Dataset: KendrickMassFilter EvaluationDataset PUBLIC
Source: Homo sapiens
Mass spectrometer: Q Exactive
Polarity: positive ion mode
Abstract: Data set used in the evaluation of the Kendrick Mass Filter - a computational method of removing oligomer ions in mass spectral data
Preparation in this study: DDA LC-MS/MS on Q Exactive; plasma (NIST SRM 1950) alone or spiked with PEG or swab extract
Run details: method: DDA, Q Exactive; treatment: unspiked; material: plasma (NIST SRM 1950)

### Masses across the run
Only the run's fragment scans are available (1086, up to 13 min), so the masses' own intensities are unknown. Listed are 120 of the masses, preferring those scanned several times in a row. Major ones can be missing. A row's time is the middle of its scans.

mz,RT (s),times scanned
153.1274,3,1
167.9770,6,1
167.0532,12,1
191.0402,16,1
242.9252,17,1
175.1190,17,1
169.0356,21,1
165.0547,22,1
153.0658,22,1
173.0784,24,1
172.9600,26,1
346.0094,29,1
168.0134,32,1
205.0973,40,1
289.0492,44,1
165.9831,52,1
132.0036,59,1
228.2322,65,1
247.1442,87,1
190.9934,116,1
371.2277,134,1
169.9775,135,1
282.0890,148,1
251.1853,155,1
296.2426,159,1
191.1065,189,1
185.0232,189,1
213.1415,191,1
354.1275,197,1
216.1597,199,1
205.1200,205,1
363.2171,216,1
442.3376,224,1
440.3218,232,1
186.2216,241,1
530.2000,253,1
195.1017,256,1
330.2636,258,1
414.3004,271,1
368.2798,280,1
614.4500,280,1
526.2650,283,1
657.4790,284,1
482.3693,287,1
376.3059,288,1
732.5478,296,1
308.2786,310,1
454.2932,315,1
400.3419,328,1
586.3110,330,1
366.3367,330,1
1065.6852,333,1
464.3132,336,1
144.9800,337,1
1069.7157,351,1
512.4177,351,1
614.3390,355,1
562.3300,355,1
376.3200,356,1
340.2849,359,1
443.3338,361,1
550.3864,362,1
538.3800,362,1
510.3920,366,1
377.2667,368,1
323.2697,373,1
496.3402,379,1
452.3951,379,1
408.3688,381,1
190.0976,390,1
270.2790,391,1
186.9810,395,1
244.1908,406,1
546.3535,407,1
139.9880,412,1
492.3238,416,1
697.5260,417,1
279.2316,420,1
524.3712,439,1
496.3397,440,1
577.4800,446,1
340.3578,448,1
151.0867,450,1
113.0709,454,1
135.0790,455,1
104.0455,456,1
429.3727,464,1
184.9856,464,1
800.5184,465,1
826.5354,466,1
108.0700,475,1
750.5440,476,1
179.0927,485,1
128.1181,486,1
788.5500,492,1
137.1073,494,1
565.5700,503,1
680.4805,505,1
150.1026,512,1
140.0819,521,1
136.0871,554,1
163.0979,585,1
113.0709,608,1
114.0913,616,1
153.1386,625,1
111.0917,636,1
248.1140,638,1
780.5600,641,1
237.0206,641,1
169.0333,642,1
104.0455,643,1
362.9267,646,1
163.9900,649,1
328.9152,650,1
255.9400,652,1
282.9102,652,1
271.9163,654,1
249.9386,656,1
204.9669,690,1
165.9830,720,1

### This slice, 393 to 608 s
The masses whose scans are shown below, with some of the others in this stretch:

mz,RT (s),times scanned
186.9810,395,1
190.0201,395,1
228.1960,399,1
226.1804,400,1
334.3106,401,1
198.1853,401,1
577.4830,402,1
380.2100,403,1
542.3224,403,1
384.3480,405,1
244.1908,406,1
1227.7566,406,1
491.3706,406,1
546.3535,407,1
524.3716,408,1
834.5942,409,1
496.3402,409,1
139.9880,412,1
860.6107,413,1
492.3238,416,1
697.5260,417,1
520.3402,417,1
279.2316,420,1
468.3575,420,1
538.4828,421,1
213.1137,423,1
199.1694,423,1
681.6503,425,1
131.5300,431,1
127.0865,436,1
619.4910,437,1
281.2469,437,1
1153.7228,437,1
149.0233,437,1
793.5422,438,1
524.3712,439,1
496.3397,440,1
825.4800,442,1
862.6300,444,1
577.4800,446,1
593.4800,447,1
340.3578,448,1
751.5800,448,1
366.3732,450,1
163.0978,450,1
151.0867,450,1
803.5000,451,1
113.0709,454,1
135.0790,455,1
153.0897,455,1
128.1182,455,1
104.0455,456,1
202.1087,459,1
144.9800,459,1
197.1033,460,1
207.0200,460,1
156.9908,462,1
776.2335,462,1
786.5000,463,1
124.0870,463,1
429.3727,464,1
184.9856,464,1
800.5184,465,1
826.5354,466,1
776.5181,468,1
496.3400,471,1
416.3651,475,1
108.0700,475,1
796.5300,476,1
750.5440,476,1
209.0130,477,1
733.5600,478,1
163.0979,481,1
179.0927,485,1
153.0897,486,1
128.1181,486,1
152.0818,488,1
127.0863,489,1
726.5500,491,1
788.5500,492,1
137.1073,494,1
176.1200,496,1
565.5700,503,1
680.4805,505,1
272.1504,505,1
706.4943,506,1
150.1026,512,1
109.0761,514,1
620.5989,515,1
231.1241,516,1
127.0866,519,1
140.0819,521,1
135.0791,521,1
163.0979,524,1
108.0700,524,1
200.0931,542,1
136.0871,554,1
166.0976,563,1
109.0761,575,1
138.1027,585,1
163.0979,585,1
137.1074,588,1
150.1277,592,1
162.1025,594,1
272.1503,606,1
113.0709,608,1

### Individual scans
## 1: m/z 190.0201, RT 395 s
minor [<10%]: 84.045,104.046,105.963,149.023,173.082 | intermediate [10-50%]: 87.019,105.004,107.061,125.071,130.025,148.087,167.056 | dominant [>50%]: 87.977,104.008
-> Unassigned.

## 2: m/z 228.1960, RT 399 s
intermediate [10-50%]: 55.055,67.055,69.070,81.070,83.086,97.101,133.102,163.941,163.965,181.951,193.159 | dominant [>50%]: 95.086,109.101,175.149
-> The ion is C13H26NO2+.
Peak assignments:
193.159 C13H21O+ (loss of H2O + NH3)
175.149 C13H19+ (loss of 2 H2O + NH3)
133.102 C10H13+
109.101 C8H13+ (loss of C5H13NO2)
97.101 C7H13+ (loss of C6H13NO2)
95.086 C7H11+ (loss of C6H15NO2)
83.086 C6H11+ (loss of C7H15NO2)
81.070 C6H9+ (loss of C7H17NO2)
69.070 C5H9+ (loss of C8H17NO2)
67.055 C5H7+ (loss of C8H19NO2)
55.055 C4H7+ (loss of C9H19NO2)

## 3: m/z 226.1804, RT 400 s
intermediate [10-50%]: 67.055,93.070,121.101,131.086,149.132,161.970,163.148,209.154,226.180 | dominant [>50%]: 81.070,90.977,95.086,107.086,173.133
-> Best ion formula, uncertain: C13H24NO2+. Another ion of the same compound would help confirm this.
Peak assignments:
226.180 C13H24NO2+ precursor
209.154 C13H21O2+ (loss of NH3)
173.133 C13H17+ (loss of 2 H2O + NH3)
163.148 C12H19+ (loss of CH5NO2)
149.132 C11H17+ (loss of C2H7NO2)
131.086 C10H11+
121.101 C9H13+ (loss of C4H11NO2)
107.086 C8H11+ (loss of C5H13NO2)
95.086 C7H11+ (loss of C6H13NO2)
93.070 C7H9+ (loss of C6H15NO2)
81.070 C6H9+ (loss of C7H15NO2)
67.055 C5H7+ (loss of C8H17NO2)

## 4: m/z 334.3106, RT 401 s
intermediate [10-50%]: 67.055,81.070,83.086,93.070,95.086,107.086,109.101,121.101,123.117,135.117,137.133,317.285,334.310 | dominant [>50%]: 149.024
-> The ion is C22H40NO+.
Peak assignments:
334.310 C22H40NO+ precursor
317.285 C22H37O+ (loss of NH3)
137.133 C10H17+ (loss of C12H23NO)
135.117 C10H15+ (loss of C12H25NO)
123.117 C9H15+
121.101 C9H13+
109.101 C8H13+
107.086 C8H11+
95.086 C7H11+
93.070 C7H9+
83.086 C6H11+
81.070 C6H9+
67.055 C5H7+

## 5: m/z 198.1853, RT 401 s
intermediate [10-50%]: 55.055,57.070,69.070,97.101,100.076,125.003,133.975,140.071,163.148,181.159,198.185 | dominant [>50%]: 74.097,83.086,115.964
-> The ion is C12H24NO+.
Peak assignments:
198.185 C12H24NO+ precursor
181.159 C12H21O+ (loss of NH3)
163.148 C12H19+ (loss of H2O + NH3)
100.076 C5H10NO+ (loss of C7H14)
97.101 C7H13+ (loss of C5H11NO)
83.086 C6H11+ (loss of C6H13NO)
74.097 C4H12N+ (loss of C8H12O)
69.070 C5H9+ (loss of C7H15NO)
57.070 C4H9+ (loss of C8H15NO)
55.055 C4H7+ (loss of C8H17NO)

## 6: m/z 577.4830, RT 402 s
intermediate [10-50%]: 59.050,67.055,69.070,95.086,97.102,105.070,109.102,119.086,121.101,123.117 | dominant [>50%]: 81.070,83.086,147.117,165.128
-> Best ion formula, uncertain: C36H65O5+. This spectrum alone may not be enough to confirm it.
Peak assignments:
165.128 C11H17O+
147.117 C11H15+
123.117 C9H15+
121.101 C9H13+
119.086 C9H11+
109.102 C8H13+
105.070 C8H9+
97.102 C7H13+
95.086 C7H11+
83.086 C6H11+
81.070 C6H9+
69.070 C5H9+
67.055 C5H7+
59.050 C3H7O+

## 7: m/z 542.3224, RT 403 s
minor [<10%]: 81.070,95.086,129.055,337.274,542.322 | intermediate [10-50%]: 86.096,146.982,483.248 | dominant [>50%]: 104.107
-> C26H50NNaO7P+; most likely C26H50NO7P as [M+Na]+. No structure assigned. Likely class: Glycerophospholipids.
Peak assignments:
542.322 C26H50NNaO7P+ precursor
483.248 C23H41NaO7P+ (loss of C3H9N)
337.274 C21H37O3+
146.982 C2H5NaO4P+
129.055 C6H9O3+
104.107 C5H14NO+
95.086 C7H11+
86.096 C5H12N+
81.070 C6H9+

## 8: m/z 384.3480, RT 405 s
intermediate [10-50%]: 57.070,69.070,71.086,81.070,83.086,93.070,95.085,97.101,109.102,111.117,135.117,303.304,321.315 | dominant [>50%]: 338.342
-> C23H46NO3+; most likely C23H45NO3 as [M+H]+. No structure assigned.
Peak assignments:
338.342 C22H44NO+ (loss of CH2O2)
321.315 C22H41O+ (loss of CH5NO2)
303.304 C22H39+
135.117 C10H15+
111.117 C8H15+
109.102 C8H13+
97.101 C7H13+
95.085 C7H11+
93.070 C7H9+
83.086 C6H11+
81.070 C6H9+
71.086 C5H11+
69.070 C5H9+
57.070 C4H9+

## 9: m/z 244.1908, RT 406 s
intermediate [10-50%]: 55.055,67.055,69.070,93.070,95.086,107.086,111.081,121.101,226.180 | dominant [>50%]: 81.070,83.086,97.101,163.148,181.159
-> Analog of Brassylic acid (O=C(O)CCCCCCCCCCCC(=O)O); mass difference -0.9840, +HN -O. So [M+H]+ of C13H25NO3. Probably O replaced by NH (such as acid to amide); the site is not known. The link is tentative.
Peak assignments:
226.180 C13H24NO2+ (loss of H2O)
181.159 C12H21O+ (loss of CH5NO2)
163.148 C12H19+
121.101 C9H13+
111.081 C7H11O+ (loss of C6H15NO2)
107.086 C8H11+
97.101 C7H13+ (loss of C6H13NO3)
95.086 C7H11+ (loss of C6H15NO3)
93.070 C7H9+
83.086 C6H11+ (loss of C7H15NO3)
81.070 C6H9+ (loss of C7H17NO3)
69.070 C5H9+ (loss of C8H17NO3)
67.055 C5H7+ (loss of C8H19NO3)
55.055 C4H7+ (loss of C9H19NO3)

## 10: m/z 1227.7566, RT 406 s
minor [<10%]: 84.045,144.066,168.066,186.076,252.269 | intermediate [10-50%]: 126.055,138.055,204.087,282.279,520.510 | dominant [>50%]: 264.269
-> C60H111N2O23+; most likely C60H110N2O23 as [M+H]+. No structure assigned. Likely class: Sphingolipids.
Structure candidates for C60H110N2O23 [M+H]+, most likely first:
Gb4Cer d18:1/16:0, CCCCCCCCCCCCCC=CC(O)C(COC1OC(CO)C(OC2OC(CO)C(OC3OC(CO)C(O)C(OC4OC(CO)C(O)C(O)C4NC(C)=O)C3O)C(O)C2O)C(O)C1O)NC(=O)CCCCCCCCCCCCCCC: 22%
iGb4Cer d18:1/16:0, CCCCCCCCCCCCCC=CC(O)C(COC1OC(CO)C(OC2OC(CO)C(O)C(OC3OC(CO)C(O)C(OC4OC(CO)C(O)C(O)C4NC(C)=O)C3O)C2O)C(O)C1O)NC(=O)CCCCCCCCCCCCCCC: 4%
CCCCCCCCCCCCCC=CC(O)C(COC1OC(CO)C(OC2OC(CO)C(OC3OC(CO)C(O)C(O)C3NC(C)=O)C(OC3OC(CO)C(O)C(O)C3O)C2O)C(O)C1O)NC(=O)CCCCCCCCCCCCCCC: 4%
CCCCCCCCCCCCCC=CC(O)C(COC1OC(CO)C(OC2OC(COC3OC(CO)C(O)C(O)C3NC(C)=O)C(O)C(OC3OC(CO)C(O)C(O)C3O)C2O)C(O)C1O)NC(=O)CCCCCCCCCCCCCCC: 4%
not listed: 66%
Peak assignments:
282.279 C18H36NO+
264.269 C18H34N+
252.269 C17H34N+
204.087 C8H14NO5+
186.076 C8H12NO4+
168.066 C8H10NO3+
144.066 C6H10NO3+
138.055 C7H8NO2+
126.055 C6H8NO2+
84.045 C4H6NO+

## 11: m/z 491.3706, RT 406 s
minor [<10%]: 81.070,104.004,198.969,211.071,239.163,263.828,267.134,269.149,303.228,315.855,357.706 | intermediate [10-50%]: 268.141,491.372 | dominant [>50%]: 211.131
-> No annotation.

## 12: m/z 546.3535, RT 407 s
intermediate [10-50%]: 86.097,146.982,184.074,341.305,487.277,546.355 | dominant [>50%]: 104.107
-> C26H54NNaO7P+; most likely C26H54NO7P as [M+Na]+. No structure assigned. Likely class: Glycerophospholipids.
Peak assignments:
546.355 C26H54NNaO7P+ precursor
341.305 C21H41O3+
146.982 C2H5NaO4P+
104.107 C5H14NO+
86.097 C5H12N+

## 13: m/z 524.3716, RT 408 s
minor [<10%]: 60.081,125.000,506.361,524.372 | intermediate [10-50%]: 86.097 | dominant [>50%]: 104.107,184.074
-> Elutes with scan 12, and the two masses fit one molecule, C26H54NO7P, as [M+Na]+ there and [M+H]+ here. lysophosphatidylcholine; LPC 18:0; C26H54NO7P; [M+H]+.
Peak assignments:
524.372 C26H55NO7P+ precursor
506.361 C26H53NO6P+ (loss of H2O)
184.074 C5H15NO4P+
125.000 C2H6O4P+
104.107 C5H14NO+
86.097 C5H12N+
60.081 C3H10N+

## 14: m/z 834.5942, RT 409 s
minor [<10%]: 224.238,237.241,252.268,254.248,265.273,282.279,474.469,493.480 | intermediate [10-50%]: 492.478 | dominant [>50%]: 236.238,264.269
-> C44H84NO13+; most likely C44H83NO13 as [M+H]+. No structure assigned. Likely class: Sphingolipids.
Peak assignments:
492.478 C32H62NO2+
474.469 C32H60NO+
282.279 C18H36NO+
264.269 C18H34N+
254.248 C16H32NO+
252.268 C17H34N+
236.238 C16H30N+
224.238 C15H30N+

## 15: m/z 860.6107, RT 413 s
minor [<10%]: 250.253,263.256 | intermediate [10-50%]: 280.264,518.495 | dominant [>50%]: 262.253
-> A weak lead: Hex2Cer 34:2;O2, C46H85NO13, [M+H]+.
Peak assignments:
518.495 C34H64NO2+
280.264 C18H34NO+
262.253 C18H32N+
250.253 C17H32N+

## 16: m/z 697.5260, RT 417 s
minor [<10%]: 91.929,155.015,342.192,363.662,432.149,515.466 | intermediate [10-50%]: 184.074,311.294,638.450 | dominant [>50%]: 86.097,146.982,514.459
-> Lipid SM 32:1;O2 (C37H75N2O6P, [M+Na]+); chains and positions are not fixed.
Peak assignments:
638.450 C34H66NNaO6P+ (loss of C3H9N)
514.459 C32H61NNaO2+ (loss of C5H14NO4P)
311.294 C20H39O2+
146.982 C2H5NaO4P+
86.097 C5H12N+

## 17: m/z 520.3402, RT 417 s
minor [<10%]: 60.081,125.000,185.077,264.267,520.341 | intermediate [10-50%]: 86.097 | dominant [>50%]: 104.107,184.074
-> Level 3: LPC 18:2 | C26H50NO7P | [M+H]+.
Peak assignments:
520.341 C26H51NO7P+ precursor
184.074 C5H15NO4P+
125.000 C2H6O4P+
104.107 C5H14NO+
86.097 C5H12N+
60.081 C3H10N+

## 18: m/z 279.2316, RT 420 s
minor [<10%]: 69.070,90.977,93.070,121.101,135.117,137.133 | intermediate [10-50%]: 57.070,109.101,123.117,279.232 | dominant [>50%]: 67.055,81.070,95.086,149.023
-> The ion is C18H31O2+. Likely class: Fatty Acyls.
Peak assignments:
279.232 C18H31O2+ precursor
137.133 C10H17+ (loss of C8H14O2)
135.117 C10H15+ (loss of C8H16O2)
123.117 C9H15+ (loss of C9H16O2)
121.101 C9H13+ (loss of C9H18O2)
109.101 C8H13+ (loss of C10H18O2)
95.086 C7H11+ (loss of C11H20O2)
93.070 C7H9+ (loss of C11H22O2)
81.070 C6H9+ (loss of C12H22O2)
69.070 C5H9+
67.055 C5H7+
57.070 C4H9+

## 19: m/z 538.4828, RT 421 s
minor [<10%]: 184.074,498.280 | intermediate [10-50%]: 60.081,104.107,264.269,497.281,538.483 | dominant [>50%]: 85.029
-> Best ion formula, uncertain: C33H64NO4+. Likely class: Fatty Acyls.
Peak assignments:
538.483 C33H64NO4+ precursor
264.269 C18H34N+
104.107 C5H14NO+
85.029 C4H5O2+
60.081 C3H10N+

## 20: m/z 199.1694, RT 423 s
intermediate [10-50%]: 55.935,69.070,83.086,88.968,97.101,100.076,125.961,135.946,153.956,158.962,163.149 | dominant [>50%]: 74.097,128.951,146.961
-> C12H23O2+; most likely C12H22O2 as [M+H]+. No structure assigned. Much of the strong signal is not assigned to this ion.

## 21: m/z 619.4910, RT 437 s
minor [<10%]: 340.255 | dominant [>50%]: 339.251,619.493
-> Best ion formula, uncertain: C36H68NaO6+.
Peak assignments:
619.493 C36H68NaO6+ precursor
339.251 C18H36NaO4+

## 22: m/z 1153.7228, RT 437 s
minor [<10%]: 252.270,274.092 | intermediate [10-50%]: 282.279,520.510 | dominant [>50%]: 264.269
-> [M+H]+ of C57H104N2O21; a weak lead is GM3 d18:1/16:0, CCCCCCCCCCCCCC=CC(O)C(COC1OC(CO)C(OC2OC(CO)C(O)C(OC3(C(=O)O)CC(O)C(NC(C)=O)C(C(O)C(O)CO)O3)C2O)C(O)C1O)NC(=O)CCCCCCCCCCCCCCC or something close to it. Likely class: Sphingolipids.
Peak assignments:
282.279 C18H36NO+
274.092 C11H16NO7+
264.269 C18H34N+
252.270 C17H34N+

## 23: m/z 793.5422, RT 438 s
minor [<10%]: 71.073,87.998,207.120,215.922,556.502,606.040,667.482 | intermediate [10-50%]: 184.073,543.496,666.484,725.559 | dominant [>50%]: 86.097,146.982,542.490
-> Low-mass fragments fit 86.097 C5H12N+.

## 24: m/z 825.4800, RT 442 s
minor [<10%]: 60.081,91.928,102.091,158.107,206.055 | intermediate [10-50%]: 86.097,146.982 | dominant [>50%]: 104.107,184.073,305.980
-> Low-mass fragments fit 104.107 C5H14NO+, 102.091 C5H12NO+, 86.097 C5H12N+. Possible markers: 104.107 (choline).

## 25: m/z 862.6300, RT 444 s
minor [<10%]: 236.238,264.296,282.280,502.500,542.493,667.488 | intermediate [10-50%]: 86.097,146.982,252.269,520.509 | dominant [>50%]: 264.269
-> A weak lead: Hex2Cer 34:1;O2, C46H87NO13, [M+H]+.
Peak assignments:
520.509 C34H66NO2+
502.500 C34H64NO+
282.280 C18H36NO+
264.269 C18H34N+
252.269 C17H34N+
236.238 C16H30N+
86.097 C5H12N+

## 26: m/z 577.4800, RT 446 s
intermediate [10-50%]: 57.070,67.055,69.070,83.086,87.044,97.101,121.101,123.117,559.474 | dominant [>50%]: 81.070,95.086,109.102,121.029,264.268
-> Low-mass fragments fit 123.117 C9H15+, 121.101 C9H13+, 109.102 C8H13+, 97.101 C7H13+, 95.086 C7H11+, 87.044 C4H7O2+, 83.086 C6H11+, 81.070 C6H9+, 69.070 C5H9+, 67.055 C5H7+, 57.070 C4H9+. Candidate ion formulas, none certain: C31H65N2O7+, score 0.09.

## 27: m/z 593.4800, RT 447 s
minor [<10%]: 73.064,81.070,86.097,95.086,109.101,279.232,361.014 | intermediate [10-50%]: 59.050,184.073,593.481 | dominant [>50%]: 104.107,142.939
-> Low-mass fragments fit 109.101 C8H13+, 104.107 C5H14NO+, 95.086 C7H11+, 86.097 C5H12N+, 81.070 C6H9+, 59.050 C3H7O+. Possible markers: 104.107 (choline).

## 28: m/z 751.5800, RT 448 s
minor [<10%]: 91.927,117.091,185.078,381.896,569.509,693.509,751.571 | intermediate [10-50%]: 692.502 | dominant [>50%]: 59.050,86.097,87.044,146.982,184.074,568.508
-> Low-mass fragments fit 117.091 C6H13O2+, 87.044 C4H7O2+, 86.097 C5H12N+, 59.050 C3H7O+.

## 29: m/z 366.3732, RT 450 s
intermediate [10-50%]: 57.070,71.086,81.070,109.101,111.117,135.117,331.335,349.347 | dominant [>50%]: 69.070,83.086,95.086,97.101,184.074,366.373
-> Neutral losses: NH3 to 349.347. Low-mass fragments fit 135.117 C10H15+, 111.117 C8H15+, 109.101 C8H13+, 97.101 C7H13+, 95.086 C7H11+, 83.086 C6H11+, 81.070 C6H9+, 71.086 C5H11+, 69.070 C5H9+, 57.070 C4H9+.

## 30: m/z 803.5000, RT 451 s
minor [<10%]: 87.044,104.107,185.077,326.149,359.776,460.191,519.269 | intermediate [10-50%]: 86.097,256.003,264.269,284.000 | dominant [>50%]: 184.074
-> Low-mass fragments fit 104.107 C5H14NO+, 87.044 C4H7O2+, 86.097 C5H12N+.

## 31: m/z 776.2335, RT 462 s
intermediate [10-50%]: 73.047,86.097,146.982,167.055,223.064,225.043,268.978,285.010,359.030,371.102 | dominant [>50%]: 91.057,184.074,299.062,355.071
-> Likely siloxane background ion.

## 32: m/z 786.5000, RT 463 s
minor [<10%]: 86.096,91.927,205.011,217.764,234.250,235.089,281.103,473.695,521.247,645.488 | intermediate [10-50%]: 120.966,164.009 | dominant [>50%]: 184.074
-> Best ion formula, uncertain: C43H74NNaO8P+. Likely class: Glycerophospholipids.
Peak assignments:
164.009 C2H8NNaO4P+
86.096 C5H12N+

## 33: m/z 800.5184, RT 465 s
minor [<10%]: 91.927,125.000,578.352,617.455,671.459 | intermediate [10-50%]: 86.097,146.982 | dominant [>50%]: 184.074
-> Best ion formula, uncertain: C44H76NNaO8P+. Likely class: Glycerophospholipids.
Peak assignments:
146.982 C2H5NaO4P+
86.097 C5H12N+

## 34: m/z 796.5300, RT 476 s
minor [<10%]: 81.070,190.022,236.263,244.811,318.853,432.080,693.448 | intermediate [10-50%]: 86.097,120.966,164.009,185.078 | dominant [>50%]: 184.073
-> Low-mass fragments fit 86.097 C5H12N+, 81.070 C6H9+.

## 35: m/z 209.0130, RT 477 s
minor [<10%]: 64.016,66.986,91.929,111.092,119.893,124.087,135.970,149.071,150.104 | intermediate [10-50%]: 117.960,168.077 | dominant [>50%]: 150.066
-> Unassigned.

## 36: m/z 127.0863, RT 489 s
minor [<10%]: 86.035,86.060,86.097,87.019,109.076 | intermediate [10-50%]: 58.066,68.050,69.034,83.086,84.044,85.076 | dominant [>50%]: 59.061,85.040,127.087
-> C6H11N2O+; most likely C6H10N2O as [M+H]+. No structure assigned.
Structure candidates for C6H10N2O [M+H]+, most likely first:
2,4-dimethyl-4,5-dihydro-1H-pyrimidin-6-one, CC1=NC(C)CC(=O)N1: 26%
2-methyl-1,4,5,6-tetrahydro-1,3-diazepin-7-one, CC1=NCCCC(=O)N1: 6%
not listed: 68%
Peak assignments:
127.087 C6H11N2O+ precursor
109.076 C6H9N2+ (loss of H2O)
86.060 C4H8NO+ (loss of C2H3N)
85.076 C4H9N2+ (loss of C2H2O)
85.040 C3H5N2O+ (loss of C3H6)
84.044 C4H6NO+ (loss of C2H5N)
69.034 C4H5O+ (loss of C2H6N2)
68.050 C4H6N+ (loss of C2H5NO)
59.061 C2H7N2+ (loss of C4H4O)
58.066 C3H8N+ (loss of C3H3NO)

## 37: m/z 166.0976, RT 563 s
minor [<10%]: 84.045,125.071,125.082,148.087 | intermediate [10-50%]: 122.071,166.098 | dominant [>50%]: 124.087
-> C8H12N3O+; most likely C8H11N3O as [M+H]+. No structure assigned.
Structure candidates for C8H11N3O [M+H]+, most likely first:
N-(2,5-dimethylpyrimidin-4-yl)acetamide, CC(=O)Nc1nc(C)ncc1C (in silico): 9%
CC(=O)Nc1cnc(C)nc1C (in silico): 4%
CC(=O)Nc1nc(C)cnc1C (in silico): 4%
not listed: 83%
Peak assignments:
166.098 C8H12N3O+ precursor
148.087 C8H10N3+ (loss of H2O)
125.071 C6H9N2O+ (loss of C2H3N)
124.087 C6H10N3+ (loss of C2H2O)
122.071 C6H8N3+ (loss of C2H4O)
84.045 C4H6NO+ (loss of C4H6N2)

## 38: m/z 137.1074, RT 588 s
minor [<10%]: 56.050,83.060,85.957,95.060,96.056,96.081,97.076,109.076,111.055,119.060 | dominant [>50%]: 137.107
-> The ion is C8H13N2+.
Peak assignments:
137.107 C8H13N2+ precursor
109.076 C6H9N2+ (loss of C2H4)
97.076 C5H9N2+ (loss of C3H4)
96.081 C6H10N+ (loss of C2H3N)
95.060 C5H7N2+ (loss of C3H6)
83.060 C4H7N2+ (loss of C4H6)
56.050 C3H6N+ (loss of C5H7N)

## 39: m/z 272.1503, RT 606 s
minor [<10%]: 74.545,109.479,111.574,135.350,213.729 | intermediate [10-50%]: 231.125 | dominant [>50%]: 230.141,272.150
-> Best ion formula, uncertain: C14H18N5O+.
Peak assignments:
272.150 C14H18N5O+ precursor
231.125 C12H15N4O+ (loss of C2H3N)
230.141 C12H16N5+ (loss of C2H2O)

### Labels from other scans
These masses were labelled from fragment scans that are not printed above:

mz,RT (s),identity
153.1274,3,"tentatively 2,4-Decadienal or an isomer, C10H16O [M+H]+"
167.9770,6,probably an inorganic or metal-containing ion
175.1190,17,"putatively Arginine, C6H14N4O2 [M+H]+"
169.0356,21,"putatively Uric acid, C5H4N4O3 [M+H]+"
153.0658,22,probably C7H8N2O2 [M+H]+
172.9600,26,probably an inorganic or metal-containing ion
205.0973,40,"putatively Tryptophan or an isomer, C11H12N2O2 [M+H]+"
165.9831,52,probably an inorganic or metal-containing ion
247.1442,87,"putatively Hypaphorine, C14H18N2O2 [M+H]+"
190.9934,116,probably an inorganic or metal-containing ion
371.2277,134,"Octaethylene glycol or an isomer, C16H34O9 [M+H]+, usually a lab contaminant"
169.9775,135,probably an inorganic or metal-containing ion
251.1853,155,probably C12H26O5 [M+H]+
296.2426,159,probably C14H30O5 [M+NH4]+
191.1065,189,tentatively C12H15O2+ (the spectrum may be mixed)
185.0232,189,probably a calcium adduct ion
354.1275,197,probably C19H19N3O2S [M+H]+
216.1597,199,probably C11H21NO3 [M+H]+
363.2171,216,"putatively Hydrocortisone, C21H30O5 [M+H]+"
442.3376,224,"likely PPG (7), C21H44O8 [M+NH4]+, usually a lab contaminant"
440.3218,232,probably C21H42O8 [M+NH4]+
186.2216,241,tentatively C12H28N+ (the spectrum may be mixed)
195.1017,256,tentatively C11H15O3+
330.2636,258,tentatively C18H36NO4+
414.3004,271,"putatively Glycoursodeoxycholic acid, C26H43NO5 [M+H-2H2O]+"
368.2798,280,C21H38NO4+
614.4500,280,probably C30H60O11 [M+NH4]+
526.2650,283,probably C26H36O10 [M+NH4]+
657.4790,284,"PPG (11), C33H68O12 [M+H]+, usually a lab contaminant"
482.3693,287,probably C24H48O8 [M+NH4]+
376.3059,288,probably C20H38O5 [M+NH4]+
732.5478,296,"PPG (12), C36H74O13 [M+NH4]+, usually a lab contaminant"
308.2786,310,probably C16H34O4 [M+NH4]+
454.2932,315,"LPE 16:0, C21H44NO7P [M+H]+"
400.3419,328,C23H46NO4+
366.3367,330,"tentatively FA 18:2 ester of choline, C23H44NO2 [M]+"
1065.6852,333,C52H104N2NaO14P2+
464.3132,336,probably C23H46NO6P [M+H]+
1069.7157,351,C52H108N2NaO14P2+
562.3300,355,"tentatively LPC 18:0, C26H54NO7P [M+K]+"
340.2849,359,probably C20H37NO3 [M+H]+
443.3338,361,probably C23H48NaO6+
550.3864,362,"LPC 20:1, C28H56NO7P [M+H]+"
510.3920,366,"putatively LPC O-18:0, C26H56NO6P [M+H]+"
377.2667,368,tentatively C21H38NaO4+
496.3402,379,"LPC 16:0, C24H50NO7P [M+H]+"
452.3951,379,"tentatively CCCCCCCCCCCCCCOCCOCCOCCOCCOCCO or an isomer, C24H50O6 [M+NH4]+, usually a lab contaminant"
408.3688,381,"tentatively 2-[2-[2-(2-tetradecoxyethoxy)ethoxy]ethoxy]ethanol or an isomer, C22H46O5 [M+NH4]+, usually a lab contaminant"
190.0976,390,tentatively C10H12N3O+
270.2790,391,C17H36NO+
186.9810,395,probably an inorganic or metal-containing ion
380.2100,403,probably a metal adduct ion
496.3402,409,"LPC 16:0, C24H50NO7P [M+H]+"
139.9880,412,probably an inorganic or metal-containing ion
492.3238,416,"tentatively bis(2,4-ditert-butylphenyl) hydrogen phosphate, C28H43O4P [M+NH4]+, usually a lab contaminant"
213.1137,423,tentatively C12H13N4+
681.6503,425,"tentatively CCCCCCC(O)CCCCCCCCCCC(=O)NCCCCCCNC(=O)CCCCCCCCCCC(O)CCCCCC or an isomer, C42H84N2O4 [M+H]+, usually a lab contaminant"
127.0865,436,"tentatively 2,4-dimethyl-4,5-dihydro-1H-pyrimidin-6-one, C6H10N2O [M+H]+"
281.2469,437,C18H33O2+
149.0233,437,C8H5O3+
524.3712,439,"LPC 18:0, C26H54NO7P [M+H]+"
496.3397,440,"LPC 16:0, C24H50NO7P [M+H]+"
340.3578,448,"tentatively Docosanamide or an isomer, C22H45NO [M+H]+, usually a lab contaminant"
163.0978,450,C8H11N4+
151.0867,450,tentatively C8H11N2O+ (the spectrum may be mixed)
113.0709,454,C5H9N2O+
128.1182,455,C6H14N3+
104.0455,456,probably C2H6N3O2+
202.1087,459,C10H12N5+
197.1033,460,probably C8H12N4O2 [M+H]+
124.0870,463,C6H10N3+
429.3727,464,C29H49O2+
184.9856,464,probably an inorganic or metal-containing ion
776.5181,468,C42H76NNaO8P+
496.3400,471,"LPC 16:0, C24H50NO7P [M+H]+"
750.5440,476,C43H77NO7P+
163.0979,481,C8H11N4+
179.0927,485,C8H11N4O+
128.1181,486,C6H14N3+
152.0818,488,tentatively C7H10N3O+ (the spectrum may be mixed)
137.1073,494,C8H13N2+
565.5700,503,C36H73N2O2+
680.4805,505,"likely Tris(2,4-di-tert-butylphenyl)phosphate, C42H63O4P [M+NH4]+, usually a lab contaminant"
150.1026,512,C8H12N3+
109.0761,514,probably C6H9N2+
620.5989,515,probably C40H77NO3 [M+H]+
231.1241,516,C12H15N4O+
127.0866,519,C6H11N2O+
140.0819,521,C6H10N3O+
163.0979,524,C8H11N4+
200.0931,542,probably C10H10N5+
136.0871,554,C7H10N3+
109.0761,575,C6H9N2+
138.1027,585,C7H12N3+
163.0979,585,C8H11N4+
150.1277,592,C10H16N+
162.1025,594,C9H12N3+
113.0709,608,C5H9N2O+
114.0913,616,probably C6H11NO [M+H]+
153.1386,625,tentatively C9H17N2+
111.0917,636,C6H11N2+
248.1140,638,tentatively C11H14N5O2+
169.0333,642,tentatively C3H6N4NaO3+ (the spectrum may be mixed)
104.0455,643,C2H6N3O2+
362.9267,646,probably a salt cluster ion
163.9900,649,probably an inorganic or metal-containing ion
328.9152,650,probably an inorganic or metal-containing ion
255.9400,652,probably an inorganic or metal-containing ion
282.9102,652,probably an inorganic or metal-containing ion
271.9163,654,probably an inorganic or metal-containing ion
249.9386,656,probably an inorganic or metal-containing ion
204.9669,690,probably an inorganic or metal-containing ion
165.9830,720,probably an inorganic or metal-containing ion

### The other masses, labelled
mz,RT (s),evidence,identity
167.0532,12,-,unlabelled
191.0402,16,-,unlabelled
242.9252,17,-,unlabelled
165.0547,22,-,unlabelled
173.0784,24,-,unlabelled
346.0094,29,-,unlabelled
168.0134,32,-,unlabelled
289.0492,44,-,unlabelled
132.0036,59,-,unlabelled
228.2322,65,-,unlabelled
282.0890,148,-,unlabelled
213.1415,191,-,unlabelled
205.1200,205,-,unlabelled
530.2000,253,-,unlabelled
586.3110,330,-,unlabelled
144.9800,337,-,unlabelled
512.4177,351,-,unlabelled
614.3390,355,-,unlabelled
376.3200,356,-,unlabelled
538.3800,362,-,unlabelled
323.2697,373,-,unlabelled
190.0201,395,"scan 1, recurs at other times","unlabelled (perhaps background, or a peak's tail)"
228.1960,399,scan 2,C13H26NO2+
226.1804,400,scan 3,tentatively C13H24NO2+
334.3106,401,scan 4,C22H40NO+
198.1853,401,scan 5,C12H24NO+
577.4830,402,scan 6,tentatively C36H65O5+
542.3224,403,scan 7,probably C26H50NO7P [M+Na]+
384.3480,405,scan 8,probably C23H45NO3 [M+H]+
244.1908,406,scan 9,probably C13H25NO3 [M+H]+
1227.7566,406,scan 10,probably C60H110N2O23 [M+H]+
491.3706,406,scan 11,unlabelled
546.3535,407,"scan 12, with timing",probably [M+Na]+ of the molecule that gives 524.3716 (LPC 18:0)
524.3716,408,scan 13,"LPC 18:0, C26H54NO7P [M+H]+"
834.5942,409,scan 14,probably C44H83NO13 [M+H]+
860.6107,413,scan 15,"tentatively Hex2Cer 34:2;O2, C46H85NO13 [M+H]+"
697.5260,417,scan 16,"SM 32:1;O2, C37H75N2O6P [M+Na]+"
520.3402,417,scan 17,"LPC 18:2, C26H50NO7P [M+H]+"
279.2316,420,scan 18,C18H31O2+
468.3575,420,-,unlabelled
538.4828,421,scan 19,tentatively C33H64NO4+
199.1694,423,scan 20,probably C12H22O2 [M+H]+ (the spectrum may be mixed)
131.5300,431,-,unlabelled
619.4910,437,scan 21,tentatively C36H68NaO6+
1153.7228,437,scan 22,"tentatively GM3 d18:1/16:0 or an isomer, C57H104N2O21 [M+H]+"
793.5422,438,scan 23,unlabelled
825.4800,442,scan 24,unlabelled
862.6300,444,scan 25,"tentatively Hex2Cer 34:1;O2, C46H87NO13 [M+H]+"
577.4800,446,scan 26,unlabelled
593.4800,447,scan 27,unlabelled
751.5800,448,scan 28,unlabelled
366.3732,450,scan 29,unlabelled
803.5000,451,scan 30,unlabelled
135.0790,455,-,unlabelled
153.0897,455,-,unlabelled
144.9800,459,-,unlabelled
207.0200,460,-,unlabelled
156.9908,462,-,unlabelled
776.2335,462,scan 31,probably a siloxane background ion
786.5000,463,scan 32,tentatively C43H74NNaO8P+
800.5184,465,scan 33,tentatively C44H76NNaO8P+
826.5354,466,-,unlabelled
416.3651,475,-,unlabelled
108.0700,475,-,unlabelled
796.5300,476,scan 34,unlabelled
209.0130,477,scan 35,unlabelled
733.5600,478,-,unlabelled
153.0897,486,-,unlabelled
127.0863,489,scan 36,probably C6H10N2O [M+H]+
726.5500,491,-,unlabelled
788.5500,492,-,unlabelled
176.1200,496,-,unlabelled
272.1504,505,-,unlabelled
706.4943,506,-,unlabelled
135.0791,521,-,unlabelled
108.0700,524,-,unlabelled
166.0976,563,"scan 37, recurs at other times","probably C8H11N3O [M+H]+ (perhaps background, or a peak's tail)"
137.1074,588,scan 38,C8H13N2+
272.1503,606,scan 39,tentatively C14H18N5O+
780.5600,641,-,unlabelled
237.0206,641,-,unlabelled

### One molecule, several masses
- At 408 s, 2 masses probably come from one molecule, LPC 18:0 (C26H54NO7P): 524.3716 [M+H]+ and 546.3535 [M+Na]+.